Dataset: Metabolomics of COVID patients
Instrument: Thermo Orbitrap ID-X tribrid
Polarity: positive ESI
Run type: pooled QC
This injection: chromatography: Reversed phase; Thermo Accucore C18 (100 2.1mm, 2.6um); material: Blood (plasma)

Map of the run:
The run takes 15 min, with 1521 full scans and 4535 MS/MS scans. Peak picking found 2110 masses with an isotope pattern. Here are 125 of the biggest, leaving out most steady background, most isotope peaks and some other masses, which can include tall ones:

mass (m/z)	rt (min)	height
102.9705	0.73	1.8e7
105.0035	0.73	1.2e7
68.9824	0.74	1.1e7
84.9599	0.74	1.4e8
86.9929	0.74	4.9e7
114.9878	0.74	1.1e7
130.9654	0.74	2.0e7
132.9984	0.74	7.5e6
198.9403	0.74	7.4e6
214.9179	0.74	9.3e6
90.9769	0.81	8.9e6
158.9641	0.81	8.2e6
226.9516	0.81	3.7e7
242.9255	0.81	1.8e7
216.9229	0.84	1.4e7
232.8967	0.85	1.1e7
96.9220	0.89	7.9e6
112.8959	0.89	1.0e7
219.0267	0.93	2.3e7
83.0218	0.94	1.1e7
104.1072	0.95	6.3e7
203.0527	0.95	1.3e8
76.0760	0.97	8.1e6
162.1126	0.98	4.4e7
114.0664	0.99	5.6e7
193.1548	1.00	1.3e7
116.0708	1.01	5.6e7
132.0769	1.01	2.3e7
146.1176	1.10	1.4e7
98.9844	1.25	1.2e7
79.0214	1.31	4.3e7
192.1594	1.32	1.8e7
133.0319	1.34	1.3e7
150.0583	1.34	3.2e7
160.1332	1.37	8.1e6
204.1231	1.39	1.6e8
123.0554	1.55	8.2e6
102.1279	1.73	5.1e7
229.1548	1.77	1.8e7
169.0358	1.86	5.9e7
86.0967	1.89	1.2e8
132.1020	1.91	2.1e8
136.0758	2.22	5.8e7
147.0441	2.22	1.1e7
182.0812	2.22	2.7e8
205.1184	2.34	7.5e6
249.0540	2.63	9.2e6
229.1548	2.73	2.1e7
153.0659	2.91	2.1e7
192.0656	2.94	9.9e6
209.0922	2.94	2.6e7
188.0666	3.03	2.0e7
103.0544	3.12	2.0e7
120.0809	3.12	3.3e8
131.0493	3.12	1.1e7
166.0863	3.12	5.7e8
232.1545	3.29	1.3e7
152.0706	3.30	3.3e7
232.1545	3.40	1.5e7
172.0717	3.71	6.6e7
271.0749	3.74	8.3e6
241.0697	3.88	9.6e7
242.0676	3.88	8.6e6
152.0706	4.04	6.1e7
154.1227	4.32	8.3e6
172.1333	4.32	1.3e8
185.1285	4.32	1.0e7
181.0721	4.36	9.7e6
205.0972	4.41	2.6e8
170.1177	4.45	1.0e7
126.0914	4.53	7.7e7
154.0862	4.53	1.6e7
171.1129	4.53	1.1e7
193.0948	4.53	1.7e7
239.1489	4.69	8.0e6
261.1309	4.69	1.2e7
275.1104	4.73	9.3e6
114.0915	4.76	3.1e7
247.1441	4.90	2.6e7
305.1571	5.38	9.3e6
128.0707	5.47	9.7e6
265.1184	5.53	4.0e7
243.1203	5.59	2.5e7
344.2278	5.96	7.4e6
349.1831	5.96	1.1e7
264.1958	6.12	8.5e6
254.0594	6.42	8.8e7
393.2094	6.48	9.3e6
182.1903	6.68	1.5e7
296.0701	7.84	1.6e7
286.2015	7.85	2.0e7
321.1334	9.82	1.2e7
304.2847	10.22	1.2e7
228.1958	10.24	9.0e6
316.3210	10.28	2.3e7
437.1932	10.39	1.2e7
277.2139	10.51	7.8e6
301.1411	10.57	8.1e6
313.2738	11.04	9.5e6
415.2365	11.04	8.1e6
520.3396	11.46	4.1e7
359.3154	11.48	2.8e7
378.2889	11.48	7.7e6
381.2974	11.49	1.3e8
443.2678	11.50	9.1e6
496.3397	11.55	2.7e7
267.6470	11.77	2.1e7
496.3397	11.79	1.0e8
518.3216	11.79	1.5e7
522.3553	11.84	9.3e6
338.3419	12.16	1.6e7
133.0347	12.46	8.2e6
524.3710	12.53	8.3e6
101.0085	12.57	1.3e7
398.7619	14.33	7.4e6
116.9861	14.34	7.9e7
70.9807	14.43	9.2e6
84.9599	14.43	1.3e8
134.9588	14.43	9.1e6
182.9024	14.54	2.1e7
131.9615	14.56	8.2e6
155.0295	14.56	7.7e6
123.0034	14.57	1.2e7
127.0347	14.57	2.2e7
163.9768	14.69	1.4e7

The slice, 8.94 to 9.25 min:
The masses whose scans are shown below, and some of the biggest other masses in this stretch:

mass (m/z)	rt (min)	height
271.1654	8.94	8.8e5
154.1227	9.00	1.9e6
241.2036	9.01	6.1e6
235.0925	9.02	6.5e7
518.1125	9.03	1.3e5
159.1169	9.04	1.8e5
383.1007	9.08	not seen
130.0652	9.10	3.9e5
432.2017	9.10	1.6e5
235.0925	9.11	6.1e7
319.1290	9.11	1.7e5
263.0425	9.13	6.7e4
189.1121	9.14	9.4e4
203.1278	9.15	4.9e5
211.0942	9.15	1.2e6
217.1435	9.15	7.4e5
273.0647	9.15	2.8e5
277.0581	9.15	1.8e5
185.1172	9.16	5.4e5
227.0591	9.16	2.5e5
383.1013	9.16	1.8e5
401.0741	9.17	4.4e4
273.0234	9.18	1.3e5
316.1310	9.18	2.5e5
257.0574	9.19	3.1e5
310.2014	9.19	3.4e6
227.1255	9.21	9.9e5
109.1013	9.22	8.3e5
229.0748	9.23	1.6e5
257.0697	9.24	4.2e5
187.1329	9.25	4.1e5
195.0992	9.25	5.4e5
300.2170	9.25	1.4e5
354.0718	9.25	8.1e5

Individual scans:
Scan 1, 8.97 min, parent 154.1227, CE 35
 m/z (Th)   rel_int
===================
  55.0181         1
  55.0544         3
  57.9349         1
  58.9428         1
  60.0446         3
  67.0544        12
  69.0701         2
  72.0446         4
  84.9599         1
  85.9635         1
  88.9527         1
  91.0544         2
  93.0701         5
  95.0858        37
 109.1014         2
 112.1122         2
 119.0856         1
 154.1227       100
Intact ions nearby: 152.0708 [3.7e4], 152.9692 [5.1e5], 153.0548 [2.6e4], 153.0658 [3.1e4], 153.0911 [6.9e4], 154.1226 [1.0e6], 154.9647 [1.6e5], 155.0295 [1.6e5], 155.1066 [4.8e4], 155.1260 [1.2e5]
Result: [M+H]+, C9H15NO, C1C(=O)NCC12CCCCC2, Gabapentin-lactam [level 2].
Peak formulas, by exact mass:
154.1227: C9H16NO+ precursor
112.1122: C7H14N+ loss of C2H2O
109.1014: C8H13+ loss of CH3NO
95.0858: C7H11+ loss of C2H5NO
93.0701: C7H9+ loss of C2H7NO
91.0544: C7H7+
72.0446: C3H6NO+ loss of C6H10
69.0701: C5H9+ loss of C4H7NO
67.0544: C5H7+ loss of C4H9NO
60.0446: C2H6NO+ loss of C7H10
55.0544: C4H7+ loss of C5H9NO

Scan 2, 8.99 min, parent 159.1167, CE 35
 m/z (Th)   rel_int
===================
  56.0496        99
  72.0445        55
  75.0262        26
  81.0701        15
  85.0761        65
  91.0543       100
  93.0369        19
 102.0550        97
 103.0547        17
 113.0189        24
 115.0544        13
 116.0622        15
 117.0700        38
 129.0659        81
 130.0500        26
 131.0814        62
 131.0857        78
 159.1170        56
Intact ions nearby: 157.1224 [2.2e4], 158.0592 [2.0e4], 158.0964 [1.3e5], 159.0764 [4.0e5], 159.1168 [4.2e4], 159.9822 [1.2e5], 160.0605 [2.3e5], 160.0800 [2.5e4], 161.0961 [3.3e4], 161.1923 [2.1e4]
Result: Ion formula probably C12H15+. This spectrum alone may not be enough to confirm it. Some main peaks are unassigned, so the spectrum may be mixed. The spectrum may be mixed.

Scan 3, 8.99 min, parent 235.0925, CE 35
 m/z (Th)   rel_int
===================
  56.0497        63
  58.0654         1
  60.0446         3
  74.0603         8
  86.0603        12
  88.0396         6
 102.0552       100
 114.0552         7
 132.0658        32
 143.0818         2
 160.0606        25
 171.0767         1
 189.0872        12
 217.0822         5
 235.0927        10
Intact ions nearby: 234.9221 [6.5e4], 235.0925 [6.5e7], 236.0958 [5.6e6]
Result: Likely Ethylenediaminetriacetic acid, O=C(O)CNCCN(CC(=O)O)CC(=O)O (C8H14N2O6, [M+H]+).
Peak formulas, by exact mass:
235.0927: C8H15N2O6+ precursor
217.0822: C8H13N2O5+ loss of H2O
189.0872: C7H13N2O4+ loss of CH2O2
160.0606: C6H10NO4+ loss of C2H5NO2
132.0658: C5H10NO3+
114.0552: C5H8NO2+
102.0552: C4H8NO2+
88.0396: C3H6NO2+
86.0603: C4H8NO+
74.0603: C3H8NO+
56.0497: C3H6N+
Chance of each structure for C8H14N2O6 [M+H]+:
0.71 Ethylenediaminetriacetic acid, O=C(O)CNCCN(CC(=O)O)CC(=O)O
0.29 something else

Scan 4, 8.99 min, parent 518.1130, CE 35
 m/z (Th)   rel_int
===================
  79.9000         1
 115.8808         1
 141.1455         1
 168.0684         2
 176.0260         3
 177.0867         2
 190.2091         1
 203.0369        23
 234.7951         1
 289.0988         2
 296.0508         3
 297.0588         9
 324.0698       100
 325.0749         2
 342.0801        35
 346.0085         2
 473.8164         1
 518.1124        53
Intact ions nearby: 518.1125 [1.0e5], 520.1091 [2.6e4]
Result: [M+H]+ of C24H21ClFN3O7; a weak lead is 1-hydroxymidazolam beta-glucuronide, O=C(O)C1OC(OCc2ncc3n2-c2ccc(Cl)cc2C(c2ccccc2F)=NC3)C(O)C(O)C1O or something close to it. Likely class: Benzodiazepines.
Peak formulas, by exact mass:
518.1124: C24H22ClFN3O7+ precursor
342.0801: C18H14ClFN3O+
324.0698: C18H12ClFN3+
297.0588: C17H11ClFN2+
203.0369: C11H8ClN2+

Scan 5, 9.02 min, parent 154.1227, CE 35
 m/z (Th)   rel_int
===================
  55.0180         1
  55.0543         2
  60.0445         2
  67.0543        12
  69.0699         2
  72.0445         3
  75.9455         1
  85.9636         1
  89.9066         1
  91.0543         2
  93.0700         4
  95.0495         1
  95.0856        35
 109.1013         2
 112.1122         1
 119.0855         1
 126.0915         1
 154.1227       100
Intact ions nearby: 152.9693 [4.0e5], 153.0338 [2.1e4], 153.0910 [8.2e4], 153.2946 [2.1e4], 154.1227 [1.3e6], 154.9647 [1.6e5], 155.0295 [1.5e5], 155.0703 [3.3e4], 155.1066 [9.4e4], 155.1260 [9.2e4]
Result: Neutral formula C9H15NO ([M+H]+); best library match Gabapentin-lactam, SMILES C1(=O)CC2(CCCCC2)CN1.
Peak formulas, by exact mass:
154.1227: C9H16NO+ precursor
112.1122: C7H14N+ loss of C2H2O
109.1013: C8H13+ loss of CH3NO
95.0856: C7H11+ loss of C2H5NO
93.0700: C7H9+ loss of C2H7NO
91.0543: C7H7+
72.0445: C3H6NO+ loss of C6H10
69.0699: C5H9+ loss of C4H7NO
67.0543: C5H7+ loss of C4H9NO
60.0445: C2H6NO+ loss of C7H10
55.0543: C4H7+ loss of C5H9NO

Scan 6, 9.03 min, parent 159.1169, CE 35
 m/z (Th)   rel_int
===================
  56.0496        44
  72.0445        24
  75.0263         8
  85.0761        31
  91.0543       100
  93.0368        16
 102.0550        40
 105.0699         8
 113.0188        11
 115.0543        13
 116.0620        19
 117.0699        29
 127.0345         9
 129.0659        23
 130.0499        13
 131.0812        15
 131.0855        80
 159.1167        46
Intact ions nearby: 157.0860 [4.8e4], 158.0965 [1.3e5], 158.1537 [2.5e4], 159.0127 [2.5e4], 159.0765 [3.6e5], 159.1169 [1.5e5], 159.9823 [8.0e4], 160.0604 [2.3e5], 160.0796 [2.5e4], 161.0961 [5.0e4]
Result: Ion formula probably C12H15+. This spectrum alone may not be enough to confirm it. The spectrum may be mixed.
Peak formulas, by exact mass:
159.1167: C12H15+ precursor
131.0855: C10H11+ loss of C2H4
117.0699: C9H9+ loss of C3H6
116.0620: C9H8+•
115.0543: C9H7+ loss of C3H8
105.0699: C8H9+ loss of C4H6
91.0543: C7H7+ loss of C5H8

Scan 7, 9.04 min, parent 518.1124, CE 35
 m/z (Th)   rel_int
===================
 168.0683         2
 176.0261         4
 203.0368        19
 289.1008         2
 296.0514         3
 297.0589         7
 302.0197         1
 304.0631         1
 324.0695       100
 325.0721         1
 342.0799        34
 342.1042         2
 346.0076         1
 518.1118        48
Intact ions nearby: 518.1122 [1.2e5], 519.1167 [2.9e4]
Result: [M+H]+ of C24H21ClFN3O7; a weak lead is 1-hydroxymidazolam beta-glucuronide, O=C(O)C1OC(OCc2ncc3n2-c2ccc(Cl)cc2C(c2ccccc2F)=NC3)C(O)C(O)C1O or something close to it.
Peak formulas, by exact mass:
518.1118: C24H22ClFN3O7+ precursor
324.0695: C18H12ClFN3+
297.0589: C17H11ClFN2+
203.0368: C11H8ClN2+

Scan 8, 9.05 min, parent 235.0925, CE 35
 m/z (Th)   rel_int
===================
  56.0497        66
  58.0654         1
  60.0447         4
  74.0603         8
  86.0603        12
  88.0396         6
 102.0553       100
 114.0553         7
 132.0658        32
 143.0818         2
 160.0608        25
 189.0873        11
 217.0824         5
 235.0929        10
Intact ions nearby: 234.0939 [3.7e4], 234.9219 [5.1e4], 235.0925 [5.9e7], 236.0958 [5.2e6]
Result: Likely Ethylenediaminetriacetic acid, O=C(O)CNCCN(CC(=O)O)CC(=O)O (C8H14N2O6, [M+H]+).
Peak formulas, by exact mass:
235.0929: C8H15N2O6+ precursor
217.0824: C8H13N2O5+ loss of H2O
189.0873: C7H13N2O4+ loss of CH2O2
160.0608: C6H10NO4+ loss of C2H5NO2
132.0658: C5H10NO3+
114.0553: C5H8NO2+
102.0553: C4H8NO2+
88.0396: C3H6NO2+
86.0603: C4H8NO+
74.0603: C3H8NO+
56.0497: C3H6N+
Chance of each structure for C8H14N2O6 [M+H]+:
0.71 Ethylenediaminetriacetic acid, O=C(O)CNCCN(CC(=O)O)CC(=O)O
0.29 something else

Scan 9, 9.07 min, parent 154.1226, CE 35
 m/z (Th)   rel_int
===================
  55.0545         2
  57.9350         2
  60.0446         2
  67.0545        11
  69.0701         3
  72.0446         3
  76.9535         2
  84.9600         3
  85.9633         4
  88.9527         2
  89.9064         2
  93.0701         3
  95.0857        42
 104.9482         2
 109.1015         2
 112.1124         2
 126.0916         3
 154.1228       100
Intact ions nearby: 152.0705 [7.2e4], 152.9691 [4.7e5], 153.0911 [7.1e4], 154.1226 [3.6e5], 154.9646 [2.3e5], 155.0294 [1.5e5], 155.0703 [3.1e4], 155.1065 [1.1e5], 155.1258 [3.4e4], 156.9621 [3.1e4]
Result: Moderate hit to Gabapentin-lactam, O=C1CC2(CCCCC2)CN1; C9H15NO as [M+H]+. The formula is firmer than the structure.
Peak formulas, by exact mass:
154.1228: C9H16NO+ precursor
112.1124: C7H14N+ loss of C2H2O
109.1015: C8H13+ loss of CH3NO
95.0857: C7H11+ loss of C2H5NO
93.0701: C7H9+ loss of C2H7NO
72.0446: C3H6NO+ loss of C6H10
69.0701: C5H9+ loss of C4H7NO
67.0545: C5H7+ loss of C4H9NO
60.0446: C2H6NO+ loss of C7H10
55.0545: C4H7+ loss of C5H9NO

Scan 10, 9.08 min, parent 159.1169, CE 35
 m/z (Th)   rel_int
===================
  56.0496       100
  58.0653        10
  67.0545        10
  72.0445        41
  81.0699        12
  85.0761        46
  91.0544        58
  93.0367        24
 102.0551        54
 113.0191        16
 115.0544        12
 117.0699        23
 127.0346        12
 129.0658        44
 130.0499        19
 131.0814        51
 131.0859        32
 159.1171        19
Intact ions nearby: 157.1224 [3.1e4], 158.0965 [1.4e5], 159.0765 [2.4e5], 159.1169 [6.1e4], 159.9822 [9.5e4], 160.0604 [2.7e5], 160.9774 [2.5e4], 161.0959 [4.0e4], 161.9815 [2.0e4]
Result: Ion formula probably C12H15+. This spectrum alone may not be enough to confirm it. Some main peaks are unassigned, so the spectrum may be mixed. The spectrum may be mixed.

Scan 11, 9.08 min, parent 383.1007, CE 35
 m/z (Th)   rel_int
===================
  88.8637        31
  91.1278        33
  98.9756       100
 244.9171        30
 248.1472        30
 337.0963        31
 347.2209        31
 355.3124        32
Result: Probably not a sample metabolite as such: calcium adduct ion, CaC16H23O8+. A better scan would help confirm this.

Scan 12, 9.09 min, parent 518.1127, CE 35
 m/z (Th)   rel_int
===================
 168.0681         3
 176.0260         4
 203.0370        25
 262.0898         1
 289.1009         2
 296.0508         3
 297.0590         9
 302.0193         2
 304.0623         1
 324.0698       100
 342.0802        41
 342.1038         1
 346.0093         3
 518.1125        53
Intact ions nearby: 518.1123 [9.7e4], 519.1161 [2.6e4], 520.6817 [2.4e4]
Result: [M+H]+ of C24H21ClFN3O7; a weak lead is 1-hydroxymidazolam beta-glucuronide, O=C(O)C1OC(OCc2ncc3n2-c2ccc(Cl)cc2C(c2ccccc2F)=NC3)C(O)C(O)C1O or something close to it.
Peak formulas, by exact mass:
518.1125: C24H22ClFN3O7+ precursor
342.0802: C18H14ClFN3O+
324.0698: C18H12ClFN3+
297.0590: C17H11ClFN2+
203.0370: C11H8ClN2+

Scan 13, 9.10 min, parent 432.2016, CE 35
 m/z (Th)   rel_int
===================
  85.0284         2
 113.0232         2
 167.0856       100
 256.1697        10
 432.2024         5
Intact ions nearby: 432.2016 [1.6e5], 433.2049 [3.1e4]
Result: [M]+ of C23H30NO7; a weak lead is Diphenhydramine N-glucuronide, C[N+](C)(CCOC(c1ccccc1)c1ccccc1)C1OC(C(=O)O)C(O)C(O)C1O or something close to it.
Peak formulas, by exact mass:
432.2024: C23H30NO7+ precursor
256.1697: C17H22NO+
167.0856: C13H11+
Chance of each structure for C23H30NO7 [M]+:
0.42 Diphenhydramine N-glucuronide, C[N+](C)(CCOC(c1ccccc1)c1ccccc1)C1OC(C(=O)O)C(O)C(O)C1O
0.58 something else

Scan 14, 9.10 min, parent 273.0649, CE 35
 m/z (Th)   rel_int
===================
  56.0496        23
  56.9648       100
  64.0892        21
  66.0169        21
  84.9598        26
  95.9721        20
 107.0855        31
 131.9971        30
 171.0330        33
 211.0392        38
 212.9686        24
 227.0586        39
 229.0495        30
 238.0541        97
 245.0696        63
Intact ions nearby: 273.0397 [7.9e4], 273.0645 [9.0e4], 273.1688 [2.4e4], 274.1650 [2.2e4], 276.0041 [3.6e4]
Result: Precursor loses CO to 245.0696, CH2O2 to 227.0586. By mass alone: 107.0855 C8H11+, 56.0496 C3H6N+. The spectrum may be mixed.

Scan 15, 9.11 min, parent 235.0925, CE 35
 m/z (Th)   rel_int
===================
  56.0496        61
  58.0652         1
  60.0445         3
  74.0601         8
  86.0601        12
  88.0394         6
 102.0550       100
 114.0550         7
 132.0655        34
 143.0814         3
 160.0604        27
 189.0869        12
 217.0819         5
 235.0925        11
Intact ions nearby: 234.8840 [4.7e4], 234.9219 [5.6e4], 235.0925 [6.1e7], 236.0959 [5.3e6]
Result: Likely Ethylenediaminetriacetic acid, O=C(O)CNCCN(CC(=O)O)CC(=O)O (C8H14N2O6, [M+H]+). Likely class: Carboxylic acids and derivatives.
Peak formulas, by exact mass:
235.0925: C8H15N2O6+ precursor
217.0819: C8H13N2O5+ loss of H2O
189.0869: C7H13N2O4+ loss of CH2O2
160.0604: C6H10NO4+ loss of C2H5NO2
132.0655: C5H10NO3+
114.0550: C5H8NO2+
102.0550: C4H8NO2+
88.0394: C3H6NO2+
86.0601: C4H8NO+
74.0601: C3H8NO+
56.0496: C3H6N+
Chance of each structure for C8H14N2O6 [M+H]+:
0.71 Ethylenediaminetriacetic acid, O=C(O)CNCCN(CC(=O)O)CC(=O)O
0.29 something else

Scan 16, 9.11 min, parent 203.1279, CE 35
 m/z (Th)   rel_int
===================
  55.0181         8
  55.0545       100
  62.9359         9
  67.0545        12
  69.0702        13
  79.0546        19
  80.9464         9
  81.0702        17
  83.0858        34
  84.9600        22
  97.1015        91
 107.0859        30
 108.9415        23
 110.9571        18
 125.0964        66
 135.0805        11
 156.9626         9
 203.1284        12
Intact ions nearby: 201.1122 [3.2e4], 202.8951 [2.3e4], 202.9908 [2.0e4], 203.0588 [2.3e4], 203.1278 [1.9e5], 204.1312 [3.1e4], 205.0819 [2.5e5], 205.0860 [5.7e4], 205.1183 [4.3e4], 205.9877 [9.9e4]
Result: Likely formula C10H18O4 ([M+H]+, ion C10H19O4+).
Peak formulas, by exact mass:
203.1284: C10H19O4+ precursor
135.0805: C9H11O+
125.0964: C8H13O+ loss of C2H6O3
107.0859: C8H11+
97.1015: C7H13+
83.0858: C6H11+
81.0702: C6H9+
79.0546: C6H7+
69.0702: C5H9+
67.0545: C5H7+
55.0545: C4H7+
55.0181: C3H3O+
Chance of each structure for C10H18O4 [M+H]+:
0.49 COC(=O)CCCCCCCC(=O)O
0.51 something else

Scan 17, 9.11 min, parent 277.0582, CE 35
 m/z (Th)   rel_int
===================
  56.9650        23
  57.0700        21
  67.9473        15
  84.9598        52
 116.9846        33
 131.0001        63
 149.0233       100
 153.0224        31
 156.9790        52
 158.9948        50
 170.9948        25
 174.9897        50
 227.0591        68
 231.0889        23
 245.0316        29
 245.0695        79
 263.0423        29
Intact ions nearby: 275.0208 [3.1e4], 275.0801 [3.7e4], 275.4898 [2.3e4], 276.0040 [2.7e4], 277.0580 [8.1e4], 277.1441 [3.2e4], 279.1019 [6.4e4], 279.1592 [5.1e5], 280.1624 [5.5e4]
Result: Precursor loses CH4O to 245.0316, C6H10O4 to 131.0001. By mass alone: 57.0700 C4H9+.

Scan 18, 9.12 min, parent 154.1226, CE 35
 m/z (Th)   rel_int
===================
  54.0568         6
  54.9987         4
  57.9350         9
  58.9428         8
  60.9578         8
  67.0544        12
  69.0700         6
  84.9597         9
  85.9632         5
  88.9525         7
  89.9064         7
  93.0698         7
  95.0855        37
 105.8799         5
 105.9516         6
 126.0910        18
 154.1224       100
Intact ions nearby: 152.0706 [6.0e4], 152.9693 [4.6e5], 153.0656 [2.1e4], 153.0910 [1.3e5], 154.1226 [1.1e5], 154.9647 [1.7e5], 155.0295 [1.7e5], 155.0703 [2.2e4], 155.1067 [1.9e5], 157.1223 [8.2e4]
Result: Composition C9H16NO+; not identified further.
Peak formulas, by exact mass:
154.1224: C9H16NO+ precursor
126.0910: C7H12NO+ loss of C2H4
95.0855: C7H11+ loss of C2H5NO
93.0698: C7H9+ loss of C2H7NO
69.0700: C5H9+ loss of C4H7NO
67.0544: C5H7+ loss of C4H9NO
Chance of each structure:
0.22 Gabapentin-lactam, O=C1CC2(CCCCC2)CN1 as [M+H]+
0.10 gabapentin, NCC1(CC(=O)O)CCCCC1 as [M+H-H2O]+
0.68 something else

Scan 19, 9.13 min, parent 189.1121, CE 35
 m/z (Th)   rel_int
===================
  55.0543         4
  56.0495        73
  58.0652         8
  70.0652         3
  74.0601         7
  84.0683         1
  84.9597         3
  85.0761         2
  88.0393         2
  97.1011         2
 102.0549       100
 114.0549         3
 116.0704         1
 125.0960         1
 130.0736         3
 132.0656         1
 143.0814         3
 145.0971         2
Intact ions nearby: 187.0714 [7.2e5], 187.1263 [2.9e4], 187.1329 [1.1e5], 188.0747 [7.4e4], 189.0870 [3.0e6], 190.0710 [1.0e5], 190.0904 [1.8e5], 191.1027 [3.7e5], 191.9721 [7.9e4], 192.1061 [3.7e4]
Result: Ion formula probably C9H17O4+. This ion alone may not settle the call. Some main peaks are unassigned, so the spectrum may be mixed. The spectrum may be mixed.

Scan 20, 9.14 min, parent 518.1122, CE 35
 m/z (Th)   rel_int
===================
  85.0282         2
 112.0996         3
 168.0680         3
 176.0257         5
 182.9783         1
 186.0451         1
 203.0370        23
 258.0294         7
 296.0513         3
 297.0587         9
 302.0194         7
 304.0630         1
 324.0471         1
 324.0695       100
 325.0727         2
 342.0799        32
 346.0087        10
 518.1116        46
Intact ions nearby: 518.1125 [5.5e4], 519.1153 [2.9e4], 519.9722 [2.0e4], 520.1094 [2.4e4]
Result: [M+H]+ of C24H21ClFN3O7; a weak lead is 1-hydroxymidazolam beta-glucuronide, O=C(O)C1OC(OCc2ncc3n2-c2ccc(Cl)cc2C(c2ccccc2F)=NC3)C(O)C(O)C1O or something close to it. Likely class: Benzodiazepines.
Peak formulas, by exact mass:
518.1116: C24H22ClFN3O7+ precursor
324.0695: C18H12ClFN3+
302.0194: C7H10ClFN3O7+
297.0587: C17H11ClFN2+
203.0370: C11H8ClN2+

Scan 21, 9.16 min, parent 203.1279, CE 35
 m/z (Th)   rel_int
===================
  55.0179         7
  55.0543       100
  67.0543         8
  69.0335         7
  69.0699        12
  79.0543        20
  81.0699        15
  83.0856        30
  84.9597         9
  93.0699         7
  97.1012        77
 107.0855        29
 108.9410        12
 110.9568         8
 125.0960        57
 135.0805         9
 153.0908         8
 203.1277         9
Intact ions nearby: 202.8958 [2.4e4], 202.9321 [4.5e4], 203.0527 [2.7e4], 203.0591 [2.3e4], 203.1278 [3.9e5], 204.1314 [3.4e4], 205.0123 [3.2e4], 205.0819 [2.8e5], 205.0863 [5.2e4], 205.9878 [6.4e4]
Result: [M+H]+ of C10H18O4; best candidate, uncertain: COC(=O)CCCCCCCC(=O)O.
Peak formulas, by exact mass:
203.1277: C10H19O4+ precursor
153.0908: C9H13O2+
135.0805: C9H11O+
125.0960: C8H13O+ loss of C2H6O3
107.0855: C8H11+
97.1012: C7H13+
93.0699: C7H9+
83.0856: C6H11+
81.0699: C6H9+
79.0543: C6H7+
69.0699: C5H9+
69.0335: C4H5O+
67.0543: C5H7+
55.0543: C4H7+
55.0179: C3H3O+
Chance of each structure for C10H18O4 [M+H]+:
0.63 COC(=O)CCCCCCCC(=O)O
0.09 Sebacic acid, O=C(O)CCCCCCCCC(=O)O
0.28 something else

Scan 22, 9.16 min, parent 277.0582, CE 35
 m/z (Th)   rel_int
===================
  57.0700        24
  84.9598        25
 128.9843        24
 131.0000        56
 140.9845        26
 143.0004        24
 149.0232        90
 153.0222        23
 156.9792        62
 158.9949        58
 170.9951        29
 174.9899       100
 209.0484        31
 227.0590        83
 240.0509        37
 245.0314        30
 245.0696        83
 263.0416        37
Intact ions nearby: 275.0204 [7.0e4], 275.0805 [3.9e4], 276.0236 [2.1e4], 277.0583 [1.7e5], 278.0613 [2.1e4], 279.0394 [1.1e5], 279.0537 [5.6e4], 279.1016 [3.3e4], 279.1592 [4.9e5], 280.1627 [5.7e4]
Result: Precursor loses CH4O to 245.0314, C6H10O4 to 131.0000. By mass alone: 57.0700 C4H9+.

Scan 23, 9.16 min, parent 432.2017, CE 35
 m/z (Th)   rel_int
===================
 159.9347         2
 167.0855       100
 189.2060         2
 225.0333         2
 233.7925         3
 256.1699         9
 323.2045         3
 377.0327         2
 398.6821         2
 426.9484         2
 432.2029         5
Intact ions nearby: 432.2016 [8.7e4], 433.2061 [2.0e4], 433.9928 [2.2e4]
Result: Ion formula probably C23H30NO7+.
Peak formulas, by exact mass:
432.2029: C23H30NO7+ precursor
256.1699: C17H22NO+
167.0855: C13H11+

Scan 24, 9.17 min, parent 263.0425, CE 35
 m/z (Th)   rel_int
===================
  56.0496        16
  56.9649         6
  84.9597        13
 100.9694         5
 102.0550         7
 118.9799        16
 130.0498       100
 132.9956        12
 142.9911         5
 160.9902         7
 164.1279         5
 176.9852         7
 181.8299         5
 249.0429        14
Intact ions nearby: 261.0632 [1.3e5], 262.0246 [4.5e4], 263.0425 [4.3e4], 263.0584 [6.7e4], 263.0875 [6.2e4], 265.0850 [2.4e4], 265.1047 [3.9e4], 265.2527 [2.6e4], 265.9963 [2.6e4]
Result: By mass alone: 130.0498 C5H8NO3+, 102.0550 C4H8NO2+, 56.0496 C3H6N+. Candidate ion formulas, none certain: C8H12N2O6P+ 0.10. The spectrum may be mixed.

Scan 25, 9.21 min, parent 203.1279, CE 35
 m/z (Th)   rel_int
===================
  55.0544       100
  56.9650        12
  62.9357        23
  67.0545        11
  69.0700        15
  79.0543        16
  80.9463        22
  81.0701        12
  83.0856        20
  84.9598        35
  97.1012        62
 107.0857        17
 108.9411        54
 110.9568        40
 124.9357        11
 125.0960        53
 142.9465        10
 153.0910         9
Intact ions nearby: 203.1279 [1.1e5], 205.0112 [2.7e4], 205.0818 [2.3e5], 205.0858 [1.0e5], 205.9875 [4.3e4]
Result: Likely formula C10H18O4 ([M+H]+, ion C10H19O4+).
Peak formulas, by exact mass:
153.0910: C9H13O2+
125.0960: C8H13O+ loss of C2H6O3
107.0857: C8H11+
97.1012: C7H13+
83.0856: C6H11+
81.0701: C6H9+
79.0543: C6H7+
69.0700: C5H9+
67.0545: C5H7+
55.0544: C4H7+
Chance of each structure for C10H18O4 [M+H]+:
0.49 COC(=O)CCCCCCCC(=O)O
0.51 something else

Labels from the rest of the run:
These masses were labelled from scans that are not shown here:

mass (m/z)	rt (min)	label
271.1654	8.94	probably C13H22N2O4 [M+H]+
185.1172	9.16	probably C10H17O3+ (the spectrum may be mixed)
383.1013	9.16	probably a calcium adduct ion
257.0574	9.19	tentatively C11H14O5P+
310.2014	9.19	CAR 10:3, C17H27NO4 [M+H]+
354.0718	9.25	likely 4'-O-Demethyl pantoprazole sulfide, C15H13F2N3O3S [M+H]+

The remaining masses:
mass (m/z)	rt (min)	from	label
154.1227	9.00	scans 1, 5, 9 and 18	putatively Gabapentin-lactam, C9H15NO [M+H]+
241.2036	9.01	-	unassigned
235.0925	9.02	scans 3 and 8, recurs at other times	likely Ethylenediaminetriacetic acid, C8H14N2O6 [M+H]+ (perhaps background, or a peak's tail)
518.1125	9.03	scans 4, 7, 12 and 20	tentatively 1-hydroxymidazolam beta-glucuronide or an isomer, C24H21ClFN3O7 [M+H]+
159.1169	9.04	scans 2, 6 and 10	tentatively C12H15+ (the spectrum may be mixed)
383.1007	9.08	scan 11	probably a calcium adduct ion (not in the survey scan, so doubtful)
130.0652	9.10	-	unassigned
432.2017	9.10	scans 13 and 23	tentatively Diphenhydramine N-glucuronide or an isomer, C23H30NO7 [M]+
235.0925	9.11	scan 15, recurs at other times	likely Ethylenediaminetriacetic acid, C8H14N2O6 [M+H]+ (perhaps background, or a peak's tail)
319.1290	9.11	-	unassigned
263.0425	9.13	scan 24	unassigned
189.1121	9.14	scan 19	tentatively C9H17O4+ (the spectrum may be mixed)
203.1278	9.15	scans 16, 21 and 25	tentatively COC(=O)CCCCCCCC(=O)O, C10H18O4 [M+H]+
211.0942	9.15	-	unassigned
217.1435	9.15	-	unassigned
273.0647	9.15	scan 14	unassigned
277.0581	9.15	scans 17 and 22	unassigned
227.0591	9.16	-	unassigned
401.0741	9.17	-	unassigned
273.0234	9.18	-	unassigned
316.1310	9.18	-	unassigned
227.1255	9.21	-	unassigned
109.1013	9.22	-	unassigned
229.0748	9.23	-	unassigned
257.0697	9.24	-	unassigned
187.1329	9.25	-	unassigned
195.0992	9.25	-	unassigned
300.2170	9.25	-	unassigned